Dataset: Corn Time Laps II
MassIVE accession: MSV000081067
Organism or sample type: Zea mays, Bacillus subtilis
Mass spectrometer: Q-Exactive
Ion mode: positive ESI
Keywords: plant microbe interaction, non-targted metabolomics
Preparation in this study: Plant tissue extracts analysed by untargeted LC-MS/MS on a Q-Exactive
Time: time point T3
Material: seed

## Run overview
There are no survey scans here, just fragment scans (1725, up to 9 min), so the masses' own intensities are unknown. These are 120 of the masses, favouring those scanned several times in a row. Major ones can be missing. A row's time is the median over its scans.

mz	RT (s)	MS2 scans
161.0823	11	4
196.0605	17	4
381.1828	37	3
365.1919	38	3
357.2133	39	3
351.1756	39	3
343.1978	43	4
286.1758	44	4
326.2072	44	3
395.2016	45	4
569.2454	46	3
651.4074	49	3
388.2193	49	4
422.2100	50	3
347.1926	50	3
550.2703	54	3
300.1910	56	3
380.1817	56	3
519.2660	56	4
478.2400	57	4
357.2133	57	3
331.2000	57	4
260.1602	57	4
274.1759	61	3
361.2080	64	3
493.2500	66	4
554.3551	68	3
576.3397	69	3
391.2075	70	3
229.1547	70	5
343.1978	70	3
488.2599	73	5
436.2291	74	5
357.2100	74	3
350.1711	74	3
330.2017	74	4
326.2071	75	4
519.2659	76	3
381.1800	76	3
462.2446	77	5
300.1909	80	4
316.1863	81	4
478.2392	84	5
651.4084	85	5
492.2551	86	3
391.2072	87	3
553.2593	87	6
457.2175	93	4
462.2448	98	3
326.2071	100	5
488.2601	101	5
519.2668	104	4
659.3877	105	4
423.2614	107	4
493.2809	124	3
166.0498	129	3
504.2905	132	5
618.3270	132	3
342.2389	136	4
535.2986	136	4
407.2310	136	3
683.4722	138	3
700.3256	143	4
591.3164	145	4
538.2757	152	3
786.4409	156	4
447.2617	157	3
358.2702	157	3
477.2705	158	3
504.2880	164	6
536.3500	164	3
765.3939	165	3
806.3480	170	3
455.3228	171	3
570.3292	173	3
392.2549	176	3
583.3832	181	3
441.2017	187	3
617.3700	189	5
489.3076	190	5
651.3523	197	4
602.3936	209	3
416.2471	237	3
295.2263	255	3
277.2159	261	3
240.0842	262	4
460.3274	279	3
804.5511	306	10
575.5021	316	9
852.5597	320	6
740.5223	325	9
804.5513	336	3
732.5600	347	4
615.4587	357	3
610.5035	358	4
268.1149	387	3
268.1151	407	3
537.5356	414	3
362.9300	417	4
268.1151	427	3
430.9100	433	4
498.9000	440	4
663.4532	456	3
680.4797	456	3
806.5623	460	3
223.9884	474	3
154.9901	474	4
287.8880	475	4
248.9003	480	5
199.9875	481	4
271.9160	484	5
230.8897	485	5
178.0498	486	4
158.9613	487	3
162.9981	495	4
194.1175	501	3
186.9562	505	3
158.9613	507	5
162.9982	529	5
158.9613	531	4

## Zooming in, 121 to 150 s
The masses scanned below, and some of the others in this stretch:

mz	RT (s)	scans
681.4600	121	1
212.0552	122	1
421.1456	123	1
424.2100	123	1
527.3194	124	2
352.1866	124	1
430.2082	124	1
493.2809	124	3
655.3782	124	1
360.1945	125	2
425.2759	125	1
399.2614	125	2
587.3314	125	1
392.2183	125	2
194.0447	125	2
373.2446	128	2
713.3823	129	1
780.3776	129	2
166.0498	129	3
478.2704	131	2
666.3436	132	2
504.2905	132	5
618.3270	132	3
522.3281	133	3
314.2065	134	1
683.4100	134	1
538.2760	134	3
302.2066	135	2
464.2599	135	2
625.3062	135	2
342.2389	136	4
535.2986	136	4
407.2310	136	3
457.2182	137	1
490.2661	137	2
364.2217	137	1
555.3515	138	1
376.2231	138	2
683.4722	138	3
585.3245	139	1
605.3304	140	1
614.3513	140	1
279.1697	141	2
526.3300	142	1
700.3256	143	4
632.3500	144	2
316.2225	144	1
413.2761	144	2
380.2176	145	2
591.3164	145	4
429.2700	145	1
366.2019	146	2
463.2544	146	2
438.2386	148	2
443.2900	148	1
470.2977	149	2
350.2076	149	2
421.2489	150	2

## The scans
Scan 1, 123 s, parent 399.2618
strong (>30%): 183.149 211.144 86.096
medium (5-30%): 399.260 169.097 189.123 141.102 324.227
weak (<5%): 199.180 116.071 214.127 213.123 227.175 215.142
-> Likely formula C19H34N4O5 ([M+H]+, ion C19H35N4O5+). Confidence 0.96. Likely class: Polypeptides.
Peaks:
  m/z 399.260 precursor
  m/z 324.227 C17H30N3O3+ loss of C2H5NO2
  m/z 211.144 C11H19N2O2+ loss of C8H16N2O3
  m/z 199.180 C11H23N2O+
  m/z 189.123 C8H17N2O3+
  m/z 183.149 C10H19N2O+
  m/z 169.097 C8H13N2O2+
  m/z 141.102 C7H13N2O+
  m/z 86.096 C5H12N+

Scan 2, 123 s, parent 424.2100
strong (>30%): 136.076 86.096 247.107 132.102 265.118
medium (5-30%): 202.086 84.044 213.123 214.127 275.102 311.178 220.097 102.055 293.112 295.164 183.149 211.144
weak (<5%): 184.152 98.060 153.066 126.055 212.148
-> [M+H]+ of C20H29N3O7; a weak lead is Glu-Leu-Tyr, CC(C)CC(NC(=O)C(N)CCC(=O)O)C(=O)NC(Cc1ccc(O)cc1)C(=O)O or something close to it. Confidence 0.51. Likely class: Polypeptides.
Peaks:
  m/z 295.164 C15H23N2O4+ loss of C5H7NO3
  m/z 293.112 C14H17N2O5+ loss of C6H13NO2
  m/z 275.102 C14H15N2O4+ loss of C6H15NO3
  m/z 265.118 C13H17N2O4+ loss of C7H13NO3
  m/z 247.107 C13H15N2O3+ loss of C7H15NO4
  m/z 220.097 C12H14NO3+
  m/z 213.123 C10H17N2O3+
  m/z 211.144 C11H19N2O2+
  m/z 202.086 C12H12NO2+
  m/z 183.149 C10H19N2O+
  m/z 153.066 C7H9N2O2+
  m/z 136.076 C8H10NO+
  m/z 132.102 C6H14NO2+
  m/z 126.055 C6H8NO2+
  m/z 102.055 C4H8NO2+
  m/z 98.060 C5H8NO+
  m/z 86.096 C5H12N+
  m/z 84.044 C4H6NO+

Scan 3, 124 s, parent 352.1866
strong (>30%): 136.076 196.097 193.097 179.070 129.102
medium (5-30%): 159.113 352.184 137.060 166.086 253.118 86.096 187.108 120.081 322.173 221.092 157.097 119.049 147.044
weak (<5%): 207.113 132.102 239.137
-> Likely formula C17H25N3O5 ([M+H]+, ion C17H26N3O5+). Confidence 1.00.
Peaks:
  m/z 352.184 precursor
  m/z 253.118 C12H17N2O4+ loss of C5H9NO
  m/z 221.092 C11H13N2O3+ loss of C6H13NO2
  m/z 207.113 C11H15N2O2+ loss of C6H11NO3
  m/z 196.097 C10H14NO3+ loss of C7H12N2O2
  m/z 193.097 C10H13N2O2+ loss of C7H13NO3
  m/z 187.108 C8H15N2O3+ loss of C9H11NO2
  m/z 179.070 C10H11O3+ loss of C7H15N3O2
  m/z 166.086 C9H12NO2+ loss of C8H14N2O3
  m/z 159.113 C7H15N2O2+ loss of C10H11NO3
  m/z 157.097 C7H13N2O2+ loss of C10H13NO3
  m/z 147.044 C9H7O2+
  m/z 137.060 C8H9O2+
  m/z 136.076 C8H10NO+
  m/z 132.102 C6H14NO2+
  m/z 129.102 C6H13N2O+
  m/z 120.081 C8H10N+
  m/z 119.049 C8H7O+
  m/z 86.096 C5H12N+

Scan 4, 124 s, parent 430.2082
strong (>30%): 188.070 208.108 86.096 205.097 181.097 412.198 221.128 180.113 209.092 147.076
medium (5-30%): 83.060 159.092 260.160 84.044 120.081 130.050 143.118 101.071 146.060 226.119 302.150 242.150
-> Likely formula C21H27N5O5 ([M+H]+, ion C21H28N5O5+). Confidence 1.00.
Peaks:
  m/z 412.198 C21H26N5O4+ loss of H2O
  m/z 302.150 C16H20N3O3+ loss of C5H8N2O2
  m/z 260.160 C11H22N3O4+ loss of C10H6N2O
  m/z 242.150 C11H20N3O3+ loss of C10H8N2O2
  m/z 226.119 C10H16N3O3+
  m/z 221.128 C12H17N2O2+
  m/z 209.092 C10H13N2O3+
  m/z 208.108 C10H14N3O2+
  m/z 205.097 C11H13N2O2+
  m/z 188.070 C11H10NO2+
  m/z 181.097 C9H13N2O2+
  m/z 180.113 C9H14N3O+
  m/z 159.092 C10H11N2+
  m/z 147.076 C5H11N2O3+
  m/z 146.060 C9H8NO+
  m/z 143.118 C7H15N2O+
  m/z 130.050 C5H8NO3+
  m/z 120.081 C8H10N+
  m/z 101.071 C4H9N2O+
  m/z 86.096 C5H12N+
  m/z 84.044 C4H6NO+
  m/z 83.060 C4H7N2+
Possible structures for C21H27N5O5 [M+H]+ (probability):
  NC(=O)CCC(N)C(=O)N1CCCC1C(=O)NC(Cc1c[nH]c2ccccc12)C(=O)O, p=49%
  other, p=51%

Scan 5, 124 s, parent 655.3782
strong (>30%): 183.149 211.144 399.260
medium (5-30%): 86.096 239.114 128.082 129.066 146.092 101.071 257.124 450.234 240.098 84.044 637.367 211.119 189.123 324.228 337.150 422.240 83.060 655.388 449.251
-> Likely formula C29H50N8O9 ([M+H]+, ion C29H51N8O9+). Confidence 0.93. Likely class: Polypeptides.
Peaks:
  m/z 637.367 C29H49N8O8+ loss of H2O
  m/z 450.234 C21H32N5O6+
  m/z 324.228 C17H30N3O3+
  m/z 240.098 C10H14N3O4+
  m/z 211.144 C11H19N2O2+
  m/z 211.119 C9H15N4O2+
  m/z 189.123 C8H17N2O3+
  m/z 183.149 C10H19N2O+
  m/z 146.092 C5H12N3O2+
  m/z 129.066 C5H9N2O2+
  m/z 128.082 C5H10N3O+
  m/z 101.071 C4H9N2O+
  m/z 86.096 C5H12N+
  m/z 84.044 C4H6NO+
  m/z 83.060 C4H7N2+

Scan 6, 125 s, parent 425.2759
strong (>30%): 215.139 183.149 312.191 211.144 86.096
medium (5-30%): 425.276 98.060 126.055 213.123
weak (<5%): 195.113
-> Likely formula C21H36N4O5 ([M+H]+, ion C21H37N4O5+). Confidence 1.00. Likely class: Polypeptides.
Peaks:
  m/z 425.276 precursor
  m/z 312.191 C15H26N3O4+ loss of C6H11NO
  m/z 215.139 C10H19N2O3+
  m/z 213.123 C10H17N2O3+
  m/z 211.144 C11H19N2O2+
  m/z 195.113 C10H15N2O2+
  m/z 183.149 C10H19N2O+
  m/z 126.055 C6H8NO2+
  m/z 98.060 C5H8NO+
  m/z 86.096 C5H12N+
Possible structures for C21H36N4O5 [M+H]+ (probability):
  CCC(C)C(N)C(=O)N1CCCC1C(=O)N1CCCC1C(=O)NC(C(=O)O)C(C)C (in silico), p=12%
  CC(C)CC(N)C(=O)N1CCCC1C(=O)N1CCCC1C(=O)NC(C(=O)O)C(C)C (in silico), p=8%
  other, p=80%

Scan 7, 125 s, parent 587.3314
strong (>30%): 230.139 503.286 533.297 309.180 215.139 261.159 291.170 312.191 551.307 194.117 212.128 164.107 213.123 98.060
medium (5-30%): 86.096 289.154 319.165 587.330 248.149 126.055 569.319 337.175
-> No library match. No confident formula. Small ions: 86.096 C5H12N+. Commonly read as 86.096 (leucine or isoleucine immonium), though other structures fit.

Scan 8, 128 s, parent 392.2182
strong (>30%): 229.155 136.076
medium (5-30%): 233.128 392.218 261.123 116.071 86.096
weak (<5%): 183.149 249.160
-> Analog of tyrosyl-proline (NC(Cc1ccc(O)cc1)C(=O)N1CCCC1C(=O)O); mass difference +113.0841, +C6H11NO. That gives C20H29N3O5 ([M+H]+). The scaffold is a hypothesis.
Peaks:
  m/z 392.218 precursor
  m/z 249.160 C14H21N2O2+ loss of C6H9NO3
  m/z 229.155 C11H21N2O3+ loss of C9H9NO2
  m/z 183.149 C10H19N2O+
  m/z 136.076 C8H10NO+
  m/z 116.071 C5H10NO2+
  m/z 86.096 C5H12N+

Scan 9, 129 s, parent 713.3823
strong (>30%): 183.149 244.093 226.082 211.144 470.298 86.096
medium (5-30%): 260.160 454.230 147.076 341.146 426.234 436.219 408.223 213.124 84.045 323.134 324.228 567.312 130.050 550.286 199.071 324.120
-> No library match. No confident formula. Small ions: 147.076 C5H11N2O3+, 130.050 C5H8NO3+, 86.096 C5H12N+, 84.045 C4H6NO+. Commonly read as 86.096 (leucine or isoleucine immonium), 84.045 (glutamate or glutamine fragment), though other structures fit.

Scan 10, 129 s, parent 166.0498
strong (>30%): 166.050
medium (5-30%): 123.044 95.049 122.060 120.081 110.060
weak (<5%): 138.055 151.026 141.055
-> The ion is C8H8NO3+. Possibly formed in the source. Confidence 1.00.
Peaks:
  m/z 166.050 precursor
  m/z 151.026 C7H5NO3+•
  m/z 138.055 C7H8NO2+ loss of CO
  m/z 123.044 C7H7O2+ loss of HNCO
  m/z 122.060 C7H8NO+ loss of CO2
  m/z 110.060 C6H8NO+ loss of C2O2
  m/z 95.049 C6H7O+ loss of C2HNO2

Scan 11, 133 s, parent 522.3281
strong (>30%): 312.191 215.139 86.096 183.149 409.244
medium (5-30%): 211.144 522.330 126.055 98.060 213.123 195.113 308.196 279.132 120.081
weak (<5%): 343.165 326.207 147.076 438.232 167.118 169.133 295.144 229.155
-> Likely formula C26H43N5O6 ([M+H]+, ion C26H44N5O6+). Confidence 0.98.
Peaks:
  m/z 522.330 precursor
  m/z 409.244 C20H33N4O5+ loss of C6H11NO
  m/z 326.207 C16H28N3O4+ loss of C10H16N2O2
  m/z 312.191 C15H26N3O4+
  m/z 308.196 C16H26N3O3+
  m/z 215.139 C10H19N2O3+
  m/z 213.123 C10H17N2O3+
  m/z 211.144 C11H19N2O2+
  m/z 195.113 C10H15N2O2+
  m/z 183.149 C10H19N2O+
  m/z 126.055 C6H8NO2+
  m/z 120.081 C8H10N+
  m/z 98.060 C5H8NO+
  m/z 86.096 C5H12N+
Possible structures for C26H43N5O6 [M+H]+ (probability):
  CCC(C)C(N)C(=O)N1CCCC1C(=O)N1CCCC1C(=O)N1CCCC1C(=O)NC(C(=O)O)C(C)C (in silico), p=8%
  CC(C)CC(N)C(=O)N1CCCC1C(=O)N1CCCC1C(=O)N1CCCC1C(=O)NC(C(=O)O)C(C)C (in silico), p=8%
  other, p=84%

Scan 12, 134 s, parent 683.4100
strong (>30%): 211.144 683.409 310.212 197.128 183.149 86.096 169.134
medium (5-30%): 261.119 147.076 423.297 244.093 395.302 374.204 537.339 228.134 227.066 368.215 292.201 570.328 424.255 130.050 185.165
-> Likely formula C31H54N8O9 ([M+H]+, ion C31H55N8O9+). Confidence 0.95.
Peaks:
  m/z 683.409 precursor
  m/z 537.339 C26H45N6O6+ loss of C5H10N2O3
  m/z 374.204 C15H28N5O6+
  m/z 310.212 C16H28N3O3+
  m/z 292.201 C16H26N3O2+
  m/z 261.119 C9H17N4O5+
  m/z 244.093 C9H14N3O5+
  m/z 228.134 C10H18N3O3+
  m/z 227.066 C9H11N2O5+
  m/z 211.144 C11H19N2O2+
  m/z 197.128 C10H17N2O2+
  m/z 185.165 C10H21N2O+
  m/z 183.149 C10H19N2O+
  m/z 169.134 C9H17N2O+
  m/z 147.076 C5H11N2O3+
  m/z 130.050 C5H8NO3+
  m/z 86.096 C5H12N+

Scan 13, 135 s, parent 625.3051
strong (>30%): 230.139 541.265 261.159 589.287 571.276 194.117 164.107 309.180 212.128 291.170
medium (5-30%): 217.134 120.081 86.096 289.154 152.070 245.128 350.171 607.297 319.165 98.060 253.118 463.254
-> Likely formula C29H44N4O11 ([M+H]+, ion C29H45N4O11+). Confidence 0.97.
Peaks:
  m/z 607.297 C29H43N4O10+ loss of H2O
  m/z 589.287 C29H41N4O9+ loss of 2 H2O
  m/z 571.276 C29H39N4O8+ loss of 3 H2O
  m/z 350.171 C17H24N3O5+
  m/z 319.165 C17H23N2O4+
  m/z 309.180 C16H25N2O4+
  m/z 291.170 C16H23N2O3+
  m/z 289.154 C16H21N2O3+
  m/z 261.159 C15H21N2O2+
  m/z 253.118 C12H17N2O4+
  m/z 245.128 C14H17N2O2+
  m/z 230.139 C11H20NO4+
  m/z 217.134 C13H17N2O+
  m/z 212.128 C11H18NO3+
  m/z 194.117 C11H16NO2+
  m/z 164.107 C10H14NO+
  m/z 152.070 C8H10NO2+
  m/z 120.081 C8H10N+
  m/z 98.060 C5H8NO+
  m/z 86.096 C5H12N+
Possible structures for C29H44N4O11 [M+H]+ (probability):
  CC(C)CC(NCC(=O)C(O)C(O)C(O)CO)C(=O)N1CCCC1C(=O)NC(Cc1ccccc1)C(=O)NC(CO)C(=O)O (in silico), p=11%
  other, p=89%

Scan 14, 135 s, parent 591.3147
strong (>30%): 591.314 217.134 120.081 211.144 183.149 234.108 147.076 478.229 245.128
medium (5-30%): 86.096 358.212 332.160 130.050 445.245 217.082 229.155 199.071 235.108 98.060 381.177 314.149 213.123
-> Likely formula C28H42N6O8 ([M+H]+, ion C28H43N6O8+). Confidence 0.93. Likely class: Polypeptides.
Peaks:
  m/z 591.314 precursor
  m/z 478.229 C22H32N5O7+ loss of C6H11NO
  m/z 445.245 C23H33N4O5+ loss of C5H10N2O3
  m/z 381.177 C17H25N4O6+
  m/z 358.212 C20H28N3O3+
  m/z 332.160 C17H22N3O4+
  m/z 314.149 C17H20N3O3+
  m/z 245.128 C14H17N2O2+
  m/z 235.108 C12H15N2O3+
  m/z 234.108 C8H16N3O5+
  m/z 229.155 C11H21N2O3+
  m/z 217.134 C13H17N2O+
  m/z 217.082 C8H13N2O5+
  m/z 213.123 C10H17N2O3+
  m/z 211.144 C11H19N2O2+
  m/z 199.071 C8H11N2O4+
  m/z 183.149 C10H19N2O+
  m/z 147.076 C5H11N2O3+
  m/z 130.050 C5H8NO3+
  m/z 120.081 C8H10N+
  m/z 98.060 C5H8NO+
  m/z 86.096 C5H12N+
Possible structures for C28H42N6O8 [M+H]+ (probability):
  CC(C)CC(N)C(=O)N1CCCC1C(=O)NC(Cc1ccccc1)C(=O)NC(CO)C(=O)NC(CCC(N)=O)C(=O)O (in silico), p=9%
  CCC(C)C(N)C(=O)N1CCCC1C(=O)NC(Cc1ccccc1)C(=O)NC(CO)C(=O)NC(CCC(N)=O)C(=O)O (in silico), p=5%
  other, p=86%

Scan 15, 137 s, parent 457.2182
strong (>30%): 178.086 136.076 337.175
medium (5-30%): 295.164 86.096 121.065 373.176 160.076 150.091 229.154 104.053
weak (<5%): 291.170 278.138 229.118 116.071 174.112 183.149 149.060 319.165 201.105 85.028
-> Likely formula C21H32N2O9 ([M+H]+, ion C21H33N2O9+). Confidence 0.97.
Peaks:
  m/z 373.176 C20H25N2O5+
  m/z 337.175 C17H25N2O5+ loss of C4H8O4
  m/z 295.164 C15H23N2O4+ loss of C6H10O5
  m/z 291.170 C16H23N2O3+ loss of C5H10O6
  m/z 278.138 C15H20NO4+ loss of C6H13NO5
  m/z 229.154 C11H21N2O3+
  m/z 229.118 C10H17N2O4+
  m/z 178.086 C10H12NO2+
  m/z 174.112 C8H16NO3+
  m/z 160.076 C10H10NO+
  m/z 150.091 C9H12NO+
  m/z 136.076 C8H10NO+
  m/z 121.065 C8H9O+
  m/z 116.071 C5H10NO2+
  m/z 86.096 C5H12N+

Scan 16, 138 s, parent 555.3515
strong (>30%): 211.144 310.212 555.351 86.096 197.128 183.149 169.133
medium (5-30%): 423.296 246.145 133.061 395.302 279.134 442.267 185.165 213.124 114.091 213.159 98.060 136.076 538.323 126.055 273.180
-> Likely formula C26H46N6O7 ([M+H]+, ion C26H47N6O7+). Confidence 0.99.
Peaks:
  m/z 555.351 precursor
  m/z 538.323 C26H44N5O7+ loss of NH3
  m/z 442.267 C20H36N5O6+ loss of C6H11NO
  m/z 423.296 C22H39N4O4+ loss of C4H8N2O3
  m/z 310.212 C16H28N3O3+
  m/z 279.134 C14H19N2O4+
  m/z 273.180 C13H25N2O4+
  m/z 246.145 C10H20N3O4+
  m/z 213.159 C11H21N2O2+
  m/z 213.124 C10H17N2O3+
  m/z 211.144 C11H19N2O2+
  m/z 197.128 C10H17N2O2+
  m/z 185.165 C10H21N2O+
  m/z 183.149 C10H19N2O+
  m/z 169.133 C9H17N2O+
  m/z 136.076 C8H10NO+
  m/z 133.061 C4H9N2O3+
  m/z 126.055 C6H8NO2+
  m/z 114.091 C6H12NO+
  m/z 98.060 C5H8NO+
  m/z 86.096 C5H12N+

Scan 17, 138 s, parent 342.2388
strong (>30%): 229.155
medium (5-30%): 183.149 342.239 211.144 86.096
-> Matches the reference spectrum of diprotin A. Formula C17H31N3O4, ion [M+H]+, structure CCC(C)C(N)C(=O)N1CCCC1C(=O)NC(C(=O)O)C(C)CC. Stereochemistry is not determined.
Peaks:
  m/z 342.239 precursor
  m/z 229.155 C11H21N2O3+ loss of C6H11NO
  m/z 211.144 C11H19N2O2+ loss of C6H13NO2
  m/z 183.149 C10H19N2O+ loss of C7H13NO3
  m/z 86.096 C5H12N+

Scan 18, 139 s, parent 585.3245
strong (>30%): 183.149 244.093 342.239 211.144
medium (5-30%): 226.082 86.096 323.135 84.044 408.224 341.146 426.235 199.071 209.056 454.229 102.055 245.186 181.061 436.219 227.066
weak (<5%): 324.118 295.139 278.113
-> Likely formula C26H44N6O9 ([M+H]+, ion C26H45N6O9+). Confidence 0.98. Likely class: Polypeptides.
Peaks:
  m/z 454.229 C20H32N5O7+ loss of C6H13NO2
  m/z 436.219 C20H30N5O6+ loss of C6H15NO3
  m/z 426.235 C19H32N5O6+ loss of C7H13NO3
  m/z 342.239 C17H32N3O4+
  m/z 341.146 C14H21N4O6+
  m/z 324.118 C14H18N3O6+
  m/z 278.113 C13H16N3O4+
  m/z 245.186 C12H25N2O3+
  m/z 244.093 C9H14N3O5+
  m/z 226.082 C9H12N3O4+
  m/z 211.144 C11H19N2O2+
  m/z 209.056 C9H9N2O4+
  m/z 199.071 C8H11N2O4+
  m/z 183.149 C10H19N2O+
  m/z 181.061 C8H9N2O3+
  m/z 102.055 C4H8NO2+
  m/z 86.096 C5H12N+
  m/z 84.044 C4H6NO+

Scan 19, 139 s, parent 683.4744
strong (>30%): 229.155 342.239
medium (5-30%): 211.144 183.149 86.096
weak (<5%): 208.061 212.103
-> Elutes with scan 17, and the two masses fit one molecule, C17H31N3O4, as [M+H]+ there and [2M+H]+ here. The ion is then C34H63N6O8+.
Peaks:
  m/z 342.239 C17H32N3O4+
  m/z 229.155 C11H21N2O3+
  m/z 211.144 C11H19N2O2+
  m/z 183.149 C10H19N2O+
  m/z 86.096 C5H12N+

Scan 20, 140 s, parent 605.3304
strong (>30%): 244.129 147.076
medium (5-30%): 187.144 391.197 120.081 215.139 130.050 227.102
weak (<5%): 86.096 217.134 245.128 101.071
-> Likely formula C29H44N6O8 ([M+H]+, ion C29H45N6O8+). Confidence 0.97. Likely class: Polypeptides.
Peaks:
  m/z 391.197 C19H27N4O5+
  m/z 244.129 C10H18N3O4+
  m/z 227.102 C10H15N2O4+
  m/z 217.134 C13H17N2O+
  m/z 215.139 C10H19N2O3+
  m/z 187.144 C9H19N2O2+
  m/z 147.076 C5H11N2O3+
  m/z 130.050 C5H8NO3+
  m/z 120.081 C8H10N+
  m/z 86.096 C5H12N+

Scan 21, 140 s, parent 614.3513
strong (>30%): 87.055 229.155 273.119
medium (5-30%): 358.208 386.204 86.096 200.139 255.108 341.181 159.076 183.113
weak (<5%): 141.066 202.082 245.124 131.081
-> Likely formula C27H47N7O9 ([M+H]+, ion C27H48N7O9+). Confidence 0.99. Likely class: Polypeptides.
Peaks:
  m/z 386.204 C16H28N5O6+
  m/z 229.155 C11H21N2O3+
  m/z 200.139 C9H18N3O2+
  m/z 183.113 C9H15N2O2+
  m/z 159.076 C6H11N2O3+
  m/z 141.066 C6H9N2O2+
  m/z 87.055 C3H7N2O+
  m/z 86.096 C5H12N+

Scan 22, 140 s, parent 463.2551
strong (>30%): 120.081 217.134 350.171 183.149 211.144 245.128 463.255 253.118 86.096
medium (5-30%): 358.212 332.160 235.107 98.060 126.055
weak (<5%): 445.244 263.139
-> Likely formula C23H34N4O6 ([M+H]+, ion C23H35N4O6+). Confidence 0.99. Likely class: Polypeptides.
Peaks:
  m/z 463.255 precursor
  m/z 445.244 C23H33N4O5+ loss of H2O
  m/z 358.212 C20H28N3O3+ loss of C3H7NO3
  m/z 350.171 C17H24N3O5+ loss of C6H11NO
  m/z 332.160 C17H22N3O4+ loss of C6H13NO2
  m/z 253.118 C12H17N2O4+
  m/z 245.128 C14H17N2O2+
  m/z 235.107 C12H15N2O3+
  m/z 217.134 C13H17N2O+
  m/z 211.144 C11H19N2O2+
  m/z 183.149 C10H19N2O+
  m/z 126.055 C6H8NO2+
  m/z 120.081 C8H10N+
  m/z 98.060 C5H8NO+
  m/z 86.096 C5H12N+
Possible structures for C23H34N4O6 [M+H]+ (probability):
  CC(C)CC(N)C(=O)N1CCCC1C(=O)NC(Cc1ccccc1)C(=O)NC(CO)C(=O)O (in silico), p=15%
  CCC(C)C(N)C(=O)N1CCCC1C(=O)NC(Cc1ccccc1)C(=O)NC(CO)C(=O)O (in silico), p=7%
  other, p=78%

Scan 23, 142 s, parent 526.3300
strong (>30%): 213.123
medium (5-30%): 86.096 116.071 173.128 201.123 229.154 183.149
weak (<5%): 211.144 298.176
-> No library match. Ranked ion formulas (unconfirmed): C27H48N3O5S+, score 0.09. Small ions: 116.071 C5H10NO2+, 86.096 C5H12N+. Commonly read as 86.096 (leucine or isoleucine immonium), though other structures fit.

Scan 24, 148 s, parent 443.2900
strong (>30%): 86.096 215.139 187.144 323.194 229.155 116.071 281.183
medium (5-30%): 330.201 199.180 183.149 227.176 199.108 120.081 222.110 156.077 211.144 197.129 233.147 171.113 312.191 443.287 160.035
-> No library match. No confident formula. Small ions: 156.077 C6H10N3O2+, 120.081 C8H10N+, 116.071 C5H10NO2+, 86.096 C5H12N+. Commonly read as 86.096 (leucine or isoleucine immonium), though other structures fit.

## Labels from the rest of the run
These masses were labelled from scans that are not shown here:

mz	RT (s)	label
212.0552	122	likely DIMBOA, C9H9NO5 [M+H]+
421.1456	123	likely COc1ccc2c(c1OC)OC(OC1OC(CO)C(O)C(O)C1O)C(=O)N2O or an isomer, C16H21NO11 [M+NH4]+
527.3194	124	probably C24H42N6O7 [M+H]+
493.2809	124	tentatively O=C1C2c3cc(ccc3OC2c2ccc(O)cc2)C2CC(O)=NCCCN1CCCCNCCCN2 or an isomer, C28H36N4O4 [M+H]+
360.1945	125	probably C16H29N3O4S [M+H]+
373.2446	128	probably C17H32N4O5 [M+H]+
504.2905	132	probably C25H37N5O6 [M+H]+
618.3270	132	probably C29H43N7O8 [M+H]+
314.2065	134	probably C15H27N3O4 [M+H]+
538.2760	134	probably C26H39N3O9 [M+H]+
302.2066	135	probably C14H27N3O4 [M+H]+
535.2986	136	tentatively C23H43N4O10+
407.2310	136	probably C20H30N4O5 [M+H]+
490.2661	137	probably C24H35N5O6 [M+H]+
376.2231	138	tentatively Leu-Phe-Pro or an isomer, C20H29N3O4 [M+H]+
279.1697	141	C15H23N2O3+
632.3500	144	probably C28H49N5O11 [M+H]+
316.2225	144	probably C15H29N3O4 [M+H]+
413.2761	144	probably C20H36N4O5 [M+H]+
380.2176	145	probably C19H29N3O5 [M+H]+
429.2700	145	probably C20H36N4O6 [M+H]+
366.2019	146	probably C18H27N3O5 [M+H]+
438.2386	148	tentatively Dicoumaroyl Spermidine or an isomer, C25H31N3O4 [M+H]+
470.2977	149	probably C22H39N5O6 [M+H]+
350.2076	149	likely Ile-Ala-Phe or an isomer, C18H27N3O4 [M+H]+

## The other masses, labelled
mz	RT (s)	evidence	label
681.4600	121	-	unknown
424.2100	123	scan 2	tentatively Glu-Leu-Tyr or an isomer, C20H29N3O7 [M+H]+
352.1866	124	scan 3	probably C17H25N3O5 [M+H]+
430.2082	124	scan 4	probably C21H27N5O5 [M+H]+
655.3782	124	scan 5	probably C29H50N8O9 [M+H]+
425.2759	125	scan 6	probably C21H36N4O5 [M+H]+
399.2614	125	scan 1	probably C19H34N4O5 [M+H]+
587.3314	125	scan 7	unknown
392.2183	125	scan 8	probably C20H29N3O5 [M+H]+
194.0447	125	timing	probably [M+H-H2O]+ of the molecule that gives 212.0552 (likely DIMBOA)
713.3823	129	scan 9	unknown
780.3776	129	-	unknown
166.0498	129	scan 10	C8H8NO3+
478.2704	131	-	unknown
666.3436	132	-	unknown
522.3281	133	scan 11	probably C26H43N5O6 [M+H]+
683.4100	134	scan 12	probably C31H54N8O9 [M+H]+
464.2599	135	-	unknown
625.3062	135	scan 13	probably C29H44N4O11 [M+H]+
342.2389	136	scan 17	putatively diprotin A or an isomer, C17H31N3O4 [M+H]+
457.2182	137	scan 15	probably C21H32N2O9 [M+H]+
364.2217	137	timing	probably [M+Na]+ of the molecule that gives 342.2389 (putatively diprotin A or an isomer)
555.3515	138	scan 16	probably C26H46N6O7 [M+H]+
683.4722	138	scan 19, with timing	probably [2M+H]+ of the molecule that gives 342.2389 (putatively diprotin A or an isomer)
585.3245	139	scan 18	probably C26H44N6O9 [M+H]+
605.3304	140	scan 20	probably C29H44N6O8 [M+H]+
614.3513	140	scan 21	probably C27H47N7O9 [M+H]+
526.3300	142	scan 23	unknown
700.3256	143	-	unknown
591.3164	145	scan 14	probably C28H42N6O8 [M+H]+
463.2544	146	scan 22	probably C23H34N4O6 [M+H]+
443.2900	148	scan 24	unknown
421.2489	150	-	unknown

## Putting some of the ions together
- At 122 s, 2 masses probably come from one molecule, likely DIMBOA (C9H9NO5): 212.0552 [M+H]+ and 194.0447 [M+H-H2O]+.
- At 136 s, 3 masses probably come from one molecule, putatively diprotin A or an isomer (C17H31N3O4): 342.2389 [M+H]+, 364.2217 [M+Na]+ and 683.4722 [2M+H]+.